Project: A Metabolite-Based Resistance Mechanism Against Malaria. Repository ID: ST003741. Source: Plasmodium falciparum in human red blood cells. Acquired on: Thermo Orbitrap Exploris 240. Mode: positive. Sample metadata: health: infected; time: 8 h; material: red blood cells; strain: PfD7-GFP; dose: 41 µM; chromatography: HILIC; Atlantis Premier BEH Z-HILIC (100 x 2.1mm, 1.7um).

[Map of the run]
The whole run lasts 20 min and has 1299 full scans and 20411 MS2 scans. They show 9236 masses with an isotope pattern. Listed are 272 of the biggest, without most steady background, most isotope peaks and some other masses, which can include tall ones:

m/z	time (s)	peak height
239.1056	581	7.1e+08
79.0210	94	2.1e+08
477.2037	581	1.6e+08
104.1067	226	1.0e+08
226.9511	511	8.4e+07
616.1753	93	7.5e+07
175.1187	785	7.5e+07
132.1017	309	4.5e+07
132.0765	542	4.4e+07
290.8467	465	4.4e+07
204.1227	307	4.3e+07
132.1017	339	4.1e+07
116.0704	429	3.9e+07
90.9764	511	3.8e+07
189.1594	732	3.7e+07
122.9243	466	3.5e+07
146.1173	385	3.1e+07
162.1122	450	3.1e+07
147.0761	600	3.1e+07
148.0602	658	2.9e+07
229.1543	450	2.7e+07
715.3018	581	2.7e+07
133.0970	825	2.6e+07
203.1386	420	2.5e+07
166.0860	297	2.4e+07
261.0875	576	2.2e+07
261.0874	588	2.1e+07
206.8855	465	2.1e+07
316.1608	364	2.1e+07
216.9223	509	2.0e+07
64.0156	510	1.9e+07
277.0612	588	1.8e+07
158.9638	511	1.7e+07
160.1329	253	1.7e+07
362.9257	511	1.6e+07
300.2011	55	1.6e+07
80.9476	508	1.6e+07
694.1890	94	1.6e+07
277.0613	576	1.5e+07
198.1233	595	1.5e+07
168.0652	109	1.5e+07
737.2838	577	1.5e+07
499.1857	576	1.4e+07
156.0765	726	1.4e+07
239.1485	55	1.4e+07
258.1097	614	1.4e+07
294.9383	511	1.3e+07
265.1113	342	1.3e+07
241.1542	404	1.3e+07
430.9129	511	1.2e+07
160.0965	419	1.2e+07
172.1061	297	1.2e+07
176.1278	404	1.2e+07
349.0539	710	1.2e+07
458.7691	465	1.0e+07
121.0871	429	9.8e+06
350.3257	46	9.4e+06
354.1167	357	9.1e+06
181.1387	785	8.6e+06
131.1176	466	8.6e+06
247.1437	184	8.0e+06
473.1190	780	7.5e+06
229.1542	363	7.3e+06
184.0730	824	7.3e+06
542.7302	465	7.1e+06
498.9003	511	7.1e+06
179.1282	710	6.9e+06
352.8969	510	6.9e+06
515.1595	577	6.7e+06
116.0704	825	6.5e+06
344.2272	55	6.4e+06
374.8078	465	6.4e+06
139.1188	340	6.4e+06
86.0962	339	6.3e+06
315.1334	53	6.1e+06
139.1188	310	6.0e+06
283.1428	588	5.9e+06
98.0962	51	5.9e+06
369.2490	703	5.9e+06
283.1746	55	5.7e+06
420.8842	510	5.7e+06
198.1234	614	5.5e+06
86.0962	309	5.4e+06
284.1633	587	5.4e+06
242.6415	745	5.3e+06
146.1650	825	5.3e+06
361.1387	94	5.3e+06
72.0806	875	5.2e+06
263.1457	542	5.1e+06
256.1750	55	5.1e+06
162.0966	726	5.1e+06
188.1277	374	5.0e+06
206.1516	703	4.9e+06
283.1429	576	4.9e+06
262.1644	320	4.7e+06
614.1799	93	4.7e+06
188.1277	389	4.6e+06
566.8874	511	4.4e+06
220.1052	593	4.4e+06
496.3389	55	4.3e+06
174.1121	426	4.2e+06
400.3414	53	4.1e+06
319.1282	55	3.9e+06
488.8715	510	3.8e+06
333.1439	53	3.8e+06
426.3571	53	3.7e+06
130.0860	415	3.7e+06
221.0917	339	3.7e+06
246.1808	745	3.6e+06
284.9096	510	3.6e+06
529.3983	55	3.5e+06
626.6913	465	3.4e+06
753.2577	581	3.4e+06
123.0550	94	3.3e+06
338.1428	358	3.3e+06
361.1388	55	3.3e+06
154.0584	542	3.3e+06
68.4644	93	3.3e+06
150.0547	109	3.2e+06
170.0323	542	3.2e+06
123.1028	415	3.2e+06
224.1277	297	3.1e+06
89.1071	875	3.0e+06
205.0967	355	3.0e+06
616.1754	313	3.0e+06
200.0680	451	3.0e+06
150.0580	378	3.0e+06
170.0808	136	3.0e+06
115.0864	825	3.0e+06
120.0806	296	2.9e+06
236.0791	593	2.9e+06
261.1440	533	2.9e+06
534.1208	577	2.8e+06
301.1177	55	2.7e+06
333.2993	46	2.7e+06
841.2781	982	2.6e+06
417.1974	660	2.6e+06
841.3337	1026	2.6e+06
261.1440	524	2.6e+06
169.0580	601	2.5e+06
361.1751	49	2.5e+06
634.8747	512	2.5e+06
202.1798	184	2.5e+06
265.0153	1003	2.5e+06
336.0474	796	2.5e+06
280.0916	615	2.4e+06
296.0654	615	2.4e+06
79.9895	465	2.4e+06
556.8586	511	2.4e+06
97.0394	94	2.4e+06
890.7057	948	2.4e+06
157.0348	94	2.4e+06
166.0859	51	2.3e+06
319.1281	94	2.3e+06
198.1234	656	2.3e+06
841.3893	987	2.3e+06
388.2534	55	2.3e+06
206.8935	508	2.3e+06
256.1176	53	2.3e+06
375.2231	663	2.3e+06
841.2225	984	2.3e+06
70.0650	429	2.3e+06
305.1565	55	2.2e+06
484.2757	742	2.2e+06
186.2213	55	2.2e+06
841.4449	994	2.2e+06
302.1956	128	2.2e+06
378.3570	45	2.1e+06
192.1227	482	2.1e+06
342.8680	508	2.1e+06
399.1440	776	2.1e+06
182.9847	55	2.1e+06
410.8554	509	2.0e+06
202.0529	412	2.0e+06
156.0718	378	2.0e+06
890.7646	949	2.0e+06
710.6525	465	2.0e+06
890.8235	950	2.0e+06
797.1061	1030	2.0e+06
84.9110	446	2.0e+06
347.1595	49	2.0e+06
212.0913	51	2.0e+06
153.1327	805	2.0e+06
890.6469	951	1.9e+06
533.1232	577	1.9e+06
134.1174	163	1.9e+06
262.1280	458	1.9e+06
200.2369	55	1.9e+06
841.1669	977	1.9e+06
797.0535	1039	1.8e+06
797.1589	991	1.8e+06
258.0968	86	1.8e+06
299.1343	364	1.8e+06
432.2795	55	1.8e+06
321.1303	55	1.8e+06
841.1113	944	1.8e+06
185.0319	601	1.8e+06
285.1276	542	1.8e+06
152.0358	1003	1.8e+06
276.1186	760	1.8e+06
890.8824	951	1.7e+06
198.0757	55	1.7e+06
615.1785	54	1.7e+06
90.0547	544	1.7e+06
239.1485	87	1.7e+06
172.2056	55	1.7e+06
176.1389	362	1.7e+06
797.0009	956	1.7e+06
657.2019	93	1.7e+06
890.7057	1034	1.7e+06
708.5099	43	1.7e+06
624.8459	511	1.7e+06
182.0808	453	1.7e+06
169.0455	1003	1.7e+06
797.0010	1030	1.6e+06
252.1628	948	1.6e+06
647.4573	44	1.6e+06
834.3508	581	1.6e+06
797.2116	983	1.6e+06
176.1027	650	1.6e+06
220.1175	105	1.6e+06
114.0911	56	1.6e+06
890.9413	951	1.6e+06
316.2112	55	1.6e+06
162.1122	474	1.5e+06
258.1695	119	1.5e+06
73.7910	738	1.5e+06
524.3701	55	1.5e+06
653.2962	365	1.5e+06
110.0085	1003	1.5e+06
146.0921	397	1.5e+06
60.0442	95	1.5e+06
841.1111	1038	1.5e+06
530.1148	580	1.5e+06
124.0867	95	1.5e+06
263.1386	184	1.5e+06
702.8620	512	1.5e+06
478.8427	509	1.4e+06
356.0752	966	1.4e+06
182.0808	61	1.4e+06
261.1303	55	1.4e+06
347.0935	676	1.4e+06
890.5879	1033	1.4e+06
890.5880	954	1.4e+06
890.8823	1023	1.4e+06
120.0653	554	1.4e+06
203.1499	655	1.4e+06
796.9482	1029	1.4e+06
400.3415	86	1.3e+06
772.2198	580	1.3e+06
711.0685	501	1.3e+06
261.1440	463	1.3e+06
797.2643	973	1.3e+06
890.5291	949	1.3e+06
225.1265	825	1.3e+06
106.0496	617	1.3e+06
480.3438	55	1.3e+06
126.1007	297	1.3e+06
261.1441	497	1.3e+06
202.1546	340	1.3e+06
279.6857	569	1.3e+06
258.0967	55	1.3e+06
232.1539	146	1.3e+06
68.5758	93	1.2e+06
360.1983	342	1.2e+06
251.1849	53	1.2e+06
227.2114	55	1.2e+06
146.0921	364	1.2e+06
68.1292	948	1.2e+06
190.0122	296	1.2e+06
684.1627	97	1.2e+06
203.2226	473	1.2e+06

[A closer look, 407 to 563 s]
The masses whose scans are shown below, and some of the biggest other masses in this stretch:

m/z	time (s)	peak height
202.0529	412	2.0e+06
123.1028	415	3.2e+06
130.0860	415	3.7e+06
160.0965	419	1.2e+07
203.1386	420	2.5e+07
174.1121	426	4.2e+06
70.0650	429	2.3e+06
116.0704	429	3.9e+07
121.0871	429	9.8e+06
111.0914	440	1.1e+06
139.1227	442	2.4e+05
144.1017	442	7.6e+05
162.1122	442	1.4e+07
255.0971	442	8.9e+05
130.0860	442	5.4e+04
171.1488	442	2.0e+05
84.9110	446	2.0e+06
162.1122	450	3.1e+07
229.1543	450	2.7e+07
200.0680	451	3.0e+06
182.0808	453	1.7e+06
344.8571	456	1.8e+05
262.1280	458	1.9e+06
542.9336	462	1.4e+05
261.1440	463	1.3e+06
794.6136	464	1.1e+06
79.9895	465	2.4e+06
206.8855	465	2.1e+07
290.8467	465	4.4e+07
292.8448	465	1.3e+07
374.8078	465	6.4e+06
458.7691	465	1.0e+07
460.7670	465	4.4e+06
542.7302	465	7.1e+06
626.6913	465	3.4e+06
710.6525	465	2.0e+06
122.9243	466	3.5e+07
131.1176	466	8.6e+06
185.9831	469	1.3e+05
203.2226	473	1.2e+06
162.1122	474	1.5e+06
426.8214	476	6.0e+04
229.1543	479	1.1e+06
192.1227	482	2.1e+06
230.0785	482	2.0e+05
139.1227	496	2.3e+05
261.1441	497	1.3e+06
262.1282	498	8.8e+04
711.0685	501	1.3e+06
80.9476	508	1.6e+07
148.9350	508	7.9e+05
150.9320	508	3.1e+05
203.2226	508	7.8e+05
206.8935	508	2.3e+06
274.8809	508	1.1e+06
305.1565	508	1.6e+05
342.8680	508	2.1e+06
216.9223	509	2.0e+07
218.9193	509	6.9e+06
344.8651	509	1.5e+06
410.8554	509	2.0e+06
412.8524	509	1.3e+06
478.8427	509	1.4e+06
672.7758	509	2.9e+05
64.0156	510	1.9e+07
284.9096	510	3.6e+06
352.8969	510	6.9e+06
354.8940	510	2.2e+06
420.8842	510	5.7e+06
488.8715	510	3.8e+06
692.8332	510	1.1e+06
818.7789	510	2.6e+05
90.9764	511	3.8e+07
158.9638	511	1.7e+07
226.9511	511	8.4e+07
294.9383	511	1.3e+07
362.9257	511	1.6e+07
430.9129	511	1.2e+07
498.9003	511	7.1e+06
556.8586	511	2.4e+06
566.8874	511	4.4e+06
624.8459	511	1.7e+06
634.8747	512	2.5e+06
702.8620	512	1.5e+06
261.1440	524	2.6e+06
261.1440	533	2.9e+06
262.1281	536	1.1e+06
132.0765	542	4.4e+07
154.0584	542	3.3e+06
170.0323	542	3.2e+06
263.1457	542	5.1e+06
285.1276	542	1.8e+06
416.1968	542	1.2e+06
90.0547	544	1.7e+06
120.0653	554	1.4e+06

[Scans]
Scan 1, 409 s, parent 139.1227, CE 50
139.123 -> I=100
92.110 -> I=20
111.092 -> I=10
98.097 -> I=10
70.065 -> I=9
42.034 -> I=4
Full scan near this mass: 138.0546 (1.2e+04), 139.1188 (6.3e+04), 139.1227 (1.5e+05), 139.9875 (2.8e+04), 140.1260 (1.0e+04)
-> Composition C8H15N2+; not identified further. Confidence 1.00.
Annotated peaks: 42.034 C2H4N+ (C6H11N lost) | 70.065 C4H8N+ (C4H7N lost) | 98.097 C6H12N+ (C2H3N lost) | 111.092 C6H11N2+ (C2H4 lost) | 139.123 C8H15N2+ (precursor)

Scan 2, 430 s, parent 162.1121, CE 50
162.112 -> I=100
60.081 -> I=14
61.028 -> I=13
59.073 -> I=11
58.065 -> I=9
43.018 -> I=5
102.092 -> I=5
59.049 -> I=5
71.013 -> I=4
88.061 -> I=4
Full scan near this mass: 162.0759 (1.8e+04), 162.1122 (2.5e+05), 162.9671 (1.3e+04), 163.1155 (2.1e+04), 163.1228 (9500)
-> Composition C7H16NO3+; not identified further. Confidence 1.00. Likely class: Organonitrogen compounds.
Annotated peaks: 43.018 C2H3O+ | 58.065 C3H8N+ | 59.049 C3H7O+ | 60.081 C3H10N+ | 61.028 C2H5O2+ | 71.013 C3H3O2+ | 102.092 C5H12NO+ (C2H4O2 lost) | 162.112 C7H16NO3+ (precursor)

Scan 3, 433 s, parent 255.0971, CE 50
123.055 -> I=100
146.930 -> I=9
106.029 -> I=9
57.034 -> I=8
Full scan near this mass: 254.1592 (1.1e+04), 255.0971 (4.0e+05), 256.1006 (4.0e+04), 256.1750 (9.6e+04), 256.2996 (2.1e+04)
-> [M]+ of C11H15N2O5: Nicotinamide riboside, NC(=O)c1ccc[n+](C2OC(CO)C(O)C2O)c1. Confidence 0.92. Likely class: Organooxygen compounds.
Annotated peaks: 57.034 C3H5O+ | 106.029 C6H4NO+ | 123.055 C6H7N2O+
Ranked candidates for C11H15N2O5 [M]+: 0.92 Nicotinamide riboside, NC(=O)c1ccc[n+](C2OC(CO)C(O)C2O)c1 | 0.08 not listed

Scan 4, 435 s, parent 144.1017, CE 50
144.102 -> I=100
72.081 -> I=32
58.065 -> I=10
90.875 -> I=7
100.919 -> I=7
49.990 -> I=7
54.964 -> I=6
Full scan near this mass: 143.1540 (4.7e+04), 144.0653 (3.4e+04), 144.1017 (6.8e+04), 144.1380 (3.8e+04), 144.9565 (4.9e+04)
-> Composition C7H14NO2+; not identified further. Confidence 1.00.
Annotated peaks: 58.065 C3H8N+ (C4H6O2 lost) | 72.081 C4H10N+ (C3H4O2 lost) | 144.102 C7H14NO2+ (precursor)

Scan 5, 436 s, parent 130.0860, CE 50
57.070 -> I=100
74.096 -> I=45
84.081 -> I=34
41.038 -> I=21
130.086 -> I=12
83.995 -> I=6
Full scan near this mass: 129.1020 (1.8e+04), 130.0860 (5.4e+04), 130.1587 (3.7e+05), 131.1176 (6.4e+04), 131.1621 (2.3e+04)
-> Ion C6H12NO2+, likely [M+H]+ of C6H11NO2; structure open. Confidence 0.96.
Annotated peaks: 41.038 C3H5+ (C3H7NO2 lost) | 57.070 C4H9+ (C2H3NO2 lost) | 74.096 C4H12N+ (C2O2 lost) | 84.081 C5H10N+ (CH2O2 lost) | 130.086 C6H12NO2+ (precursor)
Ranked candidates for C6H11NO2 [M+H]+: 0.21 Pipecolic acid, O=C(O)C1CCCCN1 | 0.03 2-imino-4-methylpentanoic acid, CC(C)CC(=N)C(=O)O | 0.76 not listed

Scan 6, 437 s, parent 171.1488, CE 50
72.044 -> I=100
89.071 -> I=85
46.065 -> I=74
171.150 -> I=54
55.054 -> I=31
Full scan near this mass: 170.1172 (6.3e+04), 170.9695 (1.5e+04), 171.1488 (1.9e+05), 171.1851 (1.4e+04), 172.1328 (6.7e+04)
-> [M+H]+ of C9H18N2O: 3-Cyclohexyl-1,1-dimethylurea, CN(C)C(=O)NC1CCCCC1. Confidence 0.92. Likely class: Organic carbonic acids and derivatives.
Annotated peaks: 46.065 C2H8N+ | 55.054 C4H7+ | 72.044 C3H6NO+ (C6H13N lost) | 89.071 C3H9N2O+ (C6H10 lost) | 171.150 C9H19N2O+ (precursor)
Ranked candidates for C9H18N2O [M+H]+: 0.92 3-Cyclohexyl-1,1-dimethylurea, CN(C)C(=O)NC1CCCCC1 | 0.08 not listed

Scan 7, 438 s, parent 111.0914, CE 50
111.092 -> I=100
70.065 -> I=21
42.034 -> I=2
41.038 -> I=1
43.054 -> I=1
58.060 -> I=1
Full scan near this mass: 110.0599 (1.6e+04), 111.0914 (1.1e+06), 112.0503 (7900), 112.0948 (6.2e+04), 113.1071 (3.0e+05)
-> Composition C6H11N2+; not identified further. Confidence 0.99.
Annotated peaks: 41.038 C3H5+ (C3H6N2 lost) | 42.034 C2H4N+ (C4H7N lost) | 43.054 C3H7+ (C3H4N2 lost) | 70.065 C4H8N+ (C2H3N lost) | 111.092 C6H11N2+ (precursor)

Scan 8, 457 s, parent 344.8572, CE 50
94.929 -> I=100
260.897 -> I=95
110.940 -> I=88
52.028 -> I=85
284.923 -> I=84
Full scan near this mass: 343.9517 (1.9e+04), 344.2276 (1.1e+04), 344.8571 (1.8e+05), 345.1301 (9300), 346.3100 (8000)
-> Reads as inorganic or metal-containing ion. Confidence 0.65.

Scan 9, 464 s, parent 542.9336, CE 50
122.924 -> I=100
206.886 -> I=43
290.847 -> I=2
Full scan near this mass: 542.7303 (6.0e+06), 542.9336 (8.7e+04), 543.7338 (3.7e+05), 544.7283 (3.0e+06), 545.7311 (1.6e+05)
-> Reads as inorganic or metal-containing ion. Confidence 0.65. The spectrum may be mixed.

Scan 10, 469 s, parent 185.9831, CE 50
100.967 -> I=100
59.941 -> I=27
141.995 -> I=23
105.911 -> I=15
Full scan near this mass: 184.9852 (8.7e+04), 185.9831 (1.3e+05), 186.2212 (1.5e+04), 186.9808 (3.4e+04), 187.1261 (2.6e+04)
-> Reads as inorganic or metal-containing ion. This scan alone may not settle the call. Confidence 0.78.

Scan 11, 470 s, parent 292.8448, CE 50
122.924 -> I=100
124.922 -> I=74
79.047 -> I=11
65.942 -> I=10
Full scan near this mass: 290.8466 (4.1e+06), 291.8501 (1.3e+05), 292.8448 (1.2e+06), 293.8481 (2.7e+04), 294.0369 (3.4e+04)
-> Reads as inorganic or metal-containing ion. Confidence 0.65.

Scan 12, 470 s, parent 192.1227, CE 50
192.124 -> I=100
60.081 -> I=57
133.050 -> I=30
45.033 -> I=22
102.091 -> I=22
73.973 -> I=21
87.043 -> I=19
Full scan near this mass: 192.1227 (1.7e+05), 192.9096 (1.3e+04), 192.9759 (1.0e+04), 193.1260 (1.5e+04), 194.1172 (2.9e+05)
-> Ion C8H18NO4+, likely [M]+ of C8H18NO4; structure open. Confidence 0.70.
Annotated peaks: 45.033 C2H5O+ | 60.081 C3H10N+ | 87.043 C4H7O2+ | 102.091 C5H12NO+ (C3H6O3 lost) | 133.050 C5H9O4+ (C3H9N lost) | 192.124 C8H18NO4+ (precursor)
Ranked candidates for C8H18NO4 [M]+: 0.15 COC(C(=O)O)C(O)C[N+](C)(C)C (in silico) | 0.04 COC(=O)C(O)C(O)C[N+](C)(C)C (in silico) | 0.81 not listed

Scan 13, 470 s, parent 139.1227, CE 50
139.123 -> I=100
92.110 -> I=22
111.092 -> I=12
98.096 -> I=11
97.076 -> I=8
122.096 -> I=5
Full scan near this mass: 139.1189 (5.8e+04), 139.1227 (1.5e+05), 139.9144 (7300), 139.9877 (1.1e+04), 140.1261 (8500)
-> Composition C8H15N2+; not identified further. Confidence 0.99.
Annotated peaks: 97.076 C5H9N2+ (C3H6 lost) | 98.096 C6H12N+ (C2H3N lost) | 111.092 C6H11N2+ (C2H4 lost) | 122.096 C8H12N+ (NH3 lost) | 139.123 C8H15N2+ (precursor)

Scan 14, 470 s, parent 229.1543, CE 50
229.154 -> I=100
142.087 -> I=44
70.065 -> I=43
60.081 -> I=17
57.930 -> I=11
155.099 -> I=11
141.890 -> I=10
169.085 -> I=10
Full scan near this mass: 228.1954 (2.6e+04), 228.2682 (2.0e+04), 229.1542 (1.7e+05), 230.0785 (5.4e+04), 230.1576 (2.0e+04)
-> Ion C11H21N2O3+, likely [M+H]+ of C11H20N2O3; structure open. This scan alone may not settle the call. Confidence 0.73.
Annotated peaks: 60.081 C3H10N+ | 70.065 C4H8N+ | 142.087 C7H12NO2+ (C4H9NO lost) | 169.085 C9H13O3+ (C2H8N2 lost) | 229.154 C11H21N2O3+ (precursor)

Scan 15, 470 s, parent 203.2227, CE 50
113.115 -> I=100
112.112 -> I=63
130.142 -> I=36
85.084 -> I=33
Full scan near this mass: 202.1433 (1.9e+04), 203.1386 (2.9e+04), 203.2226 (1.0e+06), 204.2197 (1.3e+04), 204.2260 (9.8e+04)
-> Composition C10H27N4+; not identified further. This scan alone may not settle the call. Much of the strong signal is not assigned to this ion.

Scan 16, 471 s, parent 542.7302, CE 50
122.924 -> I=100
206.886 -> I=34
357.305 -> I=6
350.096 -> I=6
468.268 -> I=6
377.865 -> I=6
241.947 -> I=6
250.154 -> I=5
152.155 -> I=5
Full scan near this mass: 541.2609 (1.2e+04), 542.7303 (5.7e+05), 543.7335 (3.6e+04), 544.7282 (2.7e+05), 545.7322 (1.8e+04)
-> Reads as inorganic or metal-containing ion. Confidence 0.65.

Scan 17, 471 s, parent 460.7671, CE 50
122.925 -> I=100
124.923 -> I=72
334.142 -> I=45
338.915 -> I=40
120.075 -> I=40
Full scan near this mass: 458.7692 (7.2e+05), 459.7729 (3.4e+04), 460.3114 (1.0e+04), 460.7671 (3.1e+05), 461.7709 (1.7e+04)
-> Reads as inorganic or metal-containing ion. Confidence 0.65.

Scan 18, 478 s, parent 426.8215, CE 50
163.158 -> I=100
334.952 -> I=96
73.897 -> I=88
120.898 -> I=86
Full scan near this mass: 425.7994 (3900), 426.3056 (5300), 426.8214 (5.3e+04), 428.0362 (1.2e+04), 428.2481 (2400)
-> Reads as inorganic or metal-containing ion. Confidence 0.65.

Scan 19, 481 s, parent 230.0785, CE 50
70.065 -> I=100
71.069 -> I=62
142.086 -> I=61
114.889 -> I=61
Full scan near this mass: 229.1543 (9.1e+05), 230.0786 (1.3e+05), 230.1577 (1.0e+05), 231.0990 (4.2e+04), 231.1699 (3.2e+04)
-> Composition C8H17KNO4+; not identified further. This ion alone may not settle the call. Confidence 0.98.
Annotated peaks: 70.065 C4H8N+ | 142.086 C7H12NO2+

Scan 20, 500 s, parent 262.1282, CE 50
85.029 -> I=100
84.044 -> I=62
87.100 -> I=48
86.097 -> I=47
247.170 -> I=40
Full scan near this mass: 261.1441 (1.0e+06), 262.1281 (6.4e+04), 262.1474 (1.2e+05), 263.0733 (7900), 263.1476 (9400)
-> Composition C11H20NO6+; not identified further. Confidence 0.93.
Annotated peaks: 84.044 C4H6NO+ | 85.029 C4H5O2+ | 86.097 C5H12N+
Ranked candidates for C11H19NO6 [M+H]+: 0.15 Leucinopine, CC(C)CC(NC(CCC(=O)O)C(=O)O)C(=O)O | 0.85 not listed

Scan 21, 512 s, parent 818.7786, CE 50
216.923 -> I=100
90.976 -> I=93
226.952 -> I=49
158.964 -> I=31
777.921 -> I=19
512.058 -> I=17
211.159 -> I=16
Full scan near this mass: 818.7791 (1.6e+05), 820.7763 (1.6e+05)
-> Probably not a sample metabolite as such: salt cluster ion, C10H10O20Cl2Na13+. Confidence 0.88.

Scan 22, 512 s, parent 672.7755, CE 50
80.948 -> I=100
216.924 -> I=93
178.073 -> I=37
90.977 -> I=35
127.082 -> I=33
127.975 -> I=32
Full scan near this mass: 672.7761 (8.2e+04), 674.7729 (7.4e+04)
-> Reads as inorganic or metal-containing ion. Confidence 0.80.

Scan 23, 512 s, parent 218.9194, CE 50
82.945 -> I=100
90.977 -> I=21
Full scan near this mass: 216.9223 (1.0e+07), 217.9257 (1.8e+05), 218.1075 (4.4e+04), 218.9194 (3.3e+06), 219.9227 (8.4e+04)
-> Best ion formula, uncertain: C3HCl2F3NaO2+. Confidence 0.58.
Annotated peaks: 82.945 CHCl2+
Ranked candidates for C3HCl2F3O2 [M+Na]+: 0.36 dichloromethyl 2,2,2-trifluoroacetate, O=C(OC(Cl)Cl)C(F)(F)F | 0.64 not listed

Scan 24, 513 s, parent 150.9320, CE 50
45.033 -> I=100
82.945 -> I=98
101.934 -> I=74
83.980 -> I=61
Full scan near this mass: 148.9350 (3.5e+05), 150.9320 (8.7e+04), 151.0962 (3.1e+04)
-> Reads as inorganic or metal-containing ion. Confidence 0.65.

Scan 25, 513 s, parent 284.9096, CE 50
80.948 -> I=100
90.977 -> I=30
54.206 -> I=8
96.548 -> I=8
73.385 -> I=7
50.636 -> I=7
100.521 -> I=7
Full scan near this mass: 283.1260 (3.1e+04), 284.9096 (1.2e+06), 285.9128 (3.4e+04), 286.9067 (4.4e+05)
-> Probably not a sample metabolite as such: salt cluster ion, C3H3O6ClNa5+. Confidence 0.95.

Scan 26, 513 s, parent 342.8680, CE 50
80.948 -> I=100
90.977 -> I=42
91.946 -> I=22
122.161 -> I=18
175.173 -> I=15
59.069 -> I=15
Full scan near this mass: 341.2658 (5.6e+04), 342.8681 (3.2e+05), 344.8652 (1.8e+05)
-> Probably not a sample metabolite as such: salt cluster ion, C3H3O6Cl2Na6+. Confidence 0.95.

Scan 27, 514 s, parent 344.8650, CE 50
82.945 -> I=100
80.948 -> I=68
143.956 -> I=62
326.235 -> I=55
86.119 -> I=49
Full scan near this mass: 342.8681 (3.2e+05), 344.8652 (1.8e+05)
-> Reads as inorganic or metal-containing ion. Confidence 0.65.

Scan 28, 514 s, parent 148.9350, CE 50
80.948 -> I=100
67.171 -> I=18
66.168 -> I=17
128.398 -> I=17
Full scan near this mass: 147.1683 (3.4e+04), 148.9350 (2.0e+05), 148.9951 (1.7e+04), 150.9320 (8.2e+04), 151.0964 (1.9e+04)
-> Probably not a sample metabolite as such: salt cluster ion, CHO2ClNa3+. This scan alone may not settle the call. Confidence 0.95.

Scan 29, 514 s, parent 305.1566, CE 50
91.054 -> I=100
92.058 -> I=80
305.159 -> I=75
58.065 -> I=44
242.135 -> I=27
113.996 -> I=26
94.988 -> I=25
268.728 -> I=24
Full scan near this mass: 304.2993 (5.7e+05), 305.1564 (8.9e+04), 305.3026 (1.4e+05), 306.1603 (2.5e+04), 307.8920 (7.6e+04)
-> Low-mass fragments fit 91.054 C7H7+, 58.065 C3H8N+. The spectrum may be mixed.

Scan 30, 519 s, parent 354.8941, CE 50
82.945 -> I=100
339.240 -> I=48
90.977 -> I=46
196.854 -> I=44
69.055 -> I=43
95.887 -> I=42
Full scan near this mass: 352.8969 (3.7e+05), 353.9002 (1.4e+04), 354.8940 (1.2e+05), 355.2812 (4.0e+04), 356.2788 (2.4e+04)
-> Reads as inorganic or metal-containing ion. Confidence 0.65.

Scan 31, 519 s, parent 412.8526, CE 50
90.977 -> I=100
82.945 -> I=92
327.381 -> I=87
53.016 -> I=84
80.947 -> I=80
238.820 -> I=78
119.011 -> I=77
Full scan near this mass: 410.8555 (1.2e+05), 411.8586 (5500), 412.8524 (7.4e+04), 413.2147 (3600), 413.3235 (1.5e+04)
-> Reads as inorganic or metal-containing ion. This scan alone may not settle the call. Confidence 0.78.

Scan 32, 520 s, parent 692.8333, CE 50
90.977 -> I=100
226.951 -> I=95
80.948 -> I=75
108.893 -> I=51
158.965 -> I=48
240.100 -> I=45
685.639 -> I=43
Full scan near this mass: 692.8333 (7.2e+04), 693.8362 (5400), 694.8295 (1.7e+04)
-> Reads as inorganic or metal-containing ion. Confidence 0.80.

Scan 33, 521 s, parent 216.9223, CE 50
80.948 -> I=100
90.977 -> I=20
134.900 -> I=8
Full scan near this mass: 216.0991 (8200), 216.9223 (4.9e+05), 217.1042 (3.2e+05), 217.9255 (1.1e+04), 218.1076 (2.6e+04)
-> Probably not a sample metabolite as such: salt cluster ion, C2H2O4ClNa4+. This scan alone may not settle the call. Confidence 0.95.

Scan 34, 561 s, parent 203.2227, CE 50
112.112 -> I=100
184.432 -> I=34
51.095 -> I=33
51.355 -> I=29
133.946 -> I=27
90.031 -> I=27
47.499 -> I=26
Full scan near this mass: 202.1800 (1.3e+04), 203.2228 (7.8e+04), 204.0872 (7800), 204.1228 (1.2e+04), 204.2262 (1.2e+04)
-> Best ion formula, uncertain: C10H27N4+. Much of the strong signal is not assigned to this ion.

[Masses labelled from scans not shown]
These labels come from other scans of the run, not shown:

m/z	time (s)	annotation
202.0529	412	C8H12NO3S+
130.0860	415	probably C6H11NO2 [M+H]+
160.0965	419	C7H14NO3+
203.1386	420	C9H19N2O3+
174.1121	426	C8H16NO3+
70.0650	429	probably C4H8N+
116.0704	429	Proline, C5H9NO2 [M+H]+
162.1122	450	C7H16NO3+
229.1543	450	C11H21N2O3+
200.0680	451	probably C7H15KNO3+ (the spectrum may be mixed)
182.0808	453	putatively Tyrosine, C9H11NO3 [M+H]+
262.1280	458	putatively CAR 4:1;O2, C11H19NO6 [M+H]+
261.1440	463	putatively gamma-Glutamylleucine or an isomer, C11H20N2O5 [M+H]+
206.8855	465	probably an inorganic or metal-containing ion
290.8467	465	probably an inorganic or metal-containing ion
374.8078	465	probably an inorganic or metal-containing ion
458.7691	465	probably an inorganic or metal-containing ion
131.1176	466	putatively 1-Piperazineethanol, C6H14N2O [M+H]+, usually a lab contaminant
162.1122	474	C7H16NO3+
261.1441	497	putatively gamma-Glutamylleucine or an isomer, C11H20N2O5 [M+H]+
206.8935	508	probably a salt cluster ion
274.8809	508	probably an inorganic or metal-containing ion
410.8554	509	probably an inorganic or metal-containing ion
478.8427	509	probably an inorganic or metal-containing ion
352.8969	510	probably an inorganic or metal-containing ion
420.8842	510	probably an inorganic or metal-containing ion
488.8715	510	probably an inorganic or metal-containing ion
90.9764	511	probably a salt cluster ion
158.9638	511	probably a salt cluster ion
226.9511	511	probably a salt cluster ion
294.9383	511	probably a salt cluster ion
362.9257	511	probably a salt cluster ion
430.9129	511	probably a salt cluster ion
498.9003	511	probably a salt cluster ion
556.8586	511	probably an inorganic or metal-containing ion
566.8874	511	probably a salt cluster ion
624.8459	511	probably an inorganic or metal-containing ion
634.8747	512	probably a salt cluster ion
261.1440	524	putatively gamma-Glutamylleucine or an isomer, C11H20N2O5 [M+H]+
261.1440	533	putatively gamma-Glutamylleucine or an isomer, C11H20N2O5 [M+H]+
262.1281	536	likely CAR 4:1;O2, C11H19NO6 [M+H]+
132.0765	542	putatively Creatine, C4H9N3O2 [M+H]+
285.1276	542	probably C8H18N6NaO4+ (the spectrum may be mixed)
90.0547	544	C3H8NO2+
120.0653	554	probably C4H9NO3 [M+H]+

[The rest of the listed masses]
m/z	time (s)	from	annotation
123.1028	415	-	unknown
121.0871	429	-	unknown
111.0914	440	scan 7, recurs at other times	C6H11N2+ (perhaps background, or a peak's tail)
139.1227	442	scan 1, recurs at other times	C8H15N2+ (perhaps background, or a peak's tail)
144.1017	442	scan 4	C7H14NO2+
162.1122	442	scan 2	C7H16NO3+
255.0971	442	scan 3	Nicotinamide riboside, C11H15N2O5 [M]+
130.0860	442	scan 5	probably C6H11NO2 [M+H]+
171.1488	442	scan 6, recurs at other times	3-Cyclohexyl-1,1-dimethylurea, C9H18N2O [M+H]+ (perhaps background, or a peak's tail)
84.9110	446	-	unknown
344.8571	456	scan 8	probably an inorganic or metal-containing ion
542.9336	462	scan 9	probably an inorganic or metal-containing ion
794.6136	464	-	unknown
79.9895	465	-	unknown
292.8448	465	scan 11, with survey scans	probably an isotope peak of 290.8467
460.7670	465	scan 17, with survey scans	probably an isotope peak of 458.7691
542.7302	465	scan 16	probably an inorganic or metal-containing ion
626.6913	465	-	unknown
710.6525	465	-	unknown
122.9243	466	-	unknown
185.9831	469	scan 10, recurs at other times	probably an inorganic or metal-containing ion (perhaps background, or a peak's tail)
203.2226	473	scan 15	probably C10H27N4+ (the spectrum may be mixed)
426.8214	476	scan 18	probably an inorganic or metal-containing ion
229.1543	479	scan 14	probably C11H20N2O3 [M+H]+
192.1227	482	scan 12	probably C8H18NO4 [M]+
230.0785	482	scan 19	probably C8H17KNO4+
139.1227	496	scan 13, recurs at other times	C8H15N2+ (perhaps background, or a peak's tail)
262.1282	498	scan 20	C11H20NO6+
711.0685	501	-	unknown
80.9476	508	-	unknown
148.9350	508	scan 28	probably a salt cluster ion
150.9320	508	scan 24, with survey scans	probably an isotope peak of 148.9350
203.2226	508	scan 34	tentatively C10H27N4+ (the spectrum may be mixed)
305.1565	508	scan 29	unknown
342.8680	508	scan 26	probably a salt cluster ion
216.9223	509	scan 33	probably a salt cluster ion
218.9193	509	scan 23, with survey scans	probably an isotope peak of 216.9223, and not the ion that its scan alone suggests
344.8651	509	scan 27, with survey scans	probably an isotope peak of 342.8680
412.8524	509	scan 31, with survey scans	probably an isotope peak of 410.8554
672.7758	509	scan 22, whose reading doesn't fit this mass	unknown
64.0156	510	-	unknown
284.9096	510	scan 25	probably a salt cluster ion
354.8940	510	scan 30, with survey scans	probably an isotope peak of 352.8969
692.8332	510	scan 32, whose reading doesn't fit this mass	unknown
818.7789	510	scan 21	probably a salt cluster ion
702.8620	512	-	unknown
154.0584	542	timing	probably [M+Na]+ of the molecule that gives 132.0765 (putatively Creatine)
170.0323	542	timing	probably [M+K]+ of the molecule that gives 132.0765 (putatively Creatine)
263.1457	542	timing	probably [2M+H]+ of the molecule that gives 132.0765 (putatively Creatine)
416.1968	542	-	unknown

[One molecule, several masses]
- At 542 s, 4 masses probably come from one molecule, putatively Creatine (C4H9N3O2): 132.0765 [M+H]+, 154.0584 [M+Na]+, 170.0323 [M+K]+ and 263.1457 [2M+H]+.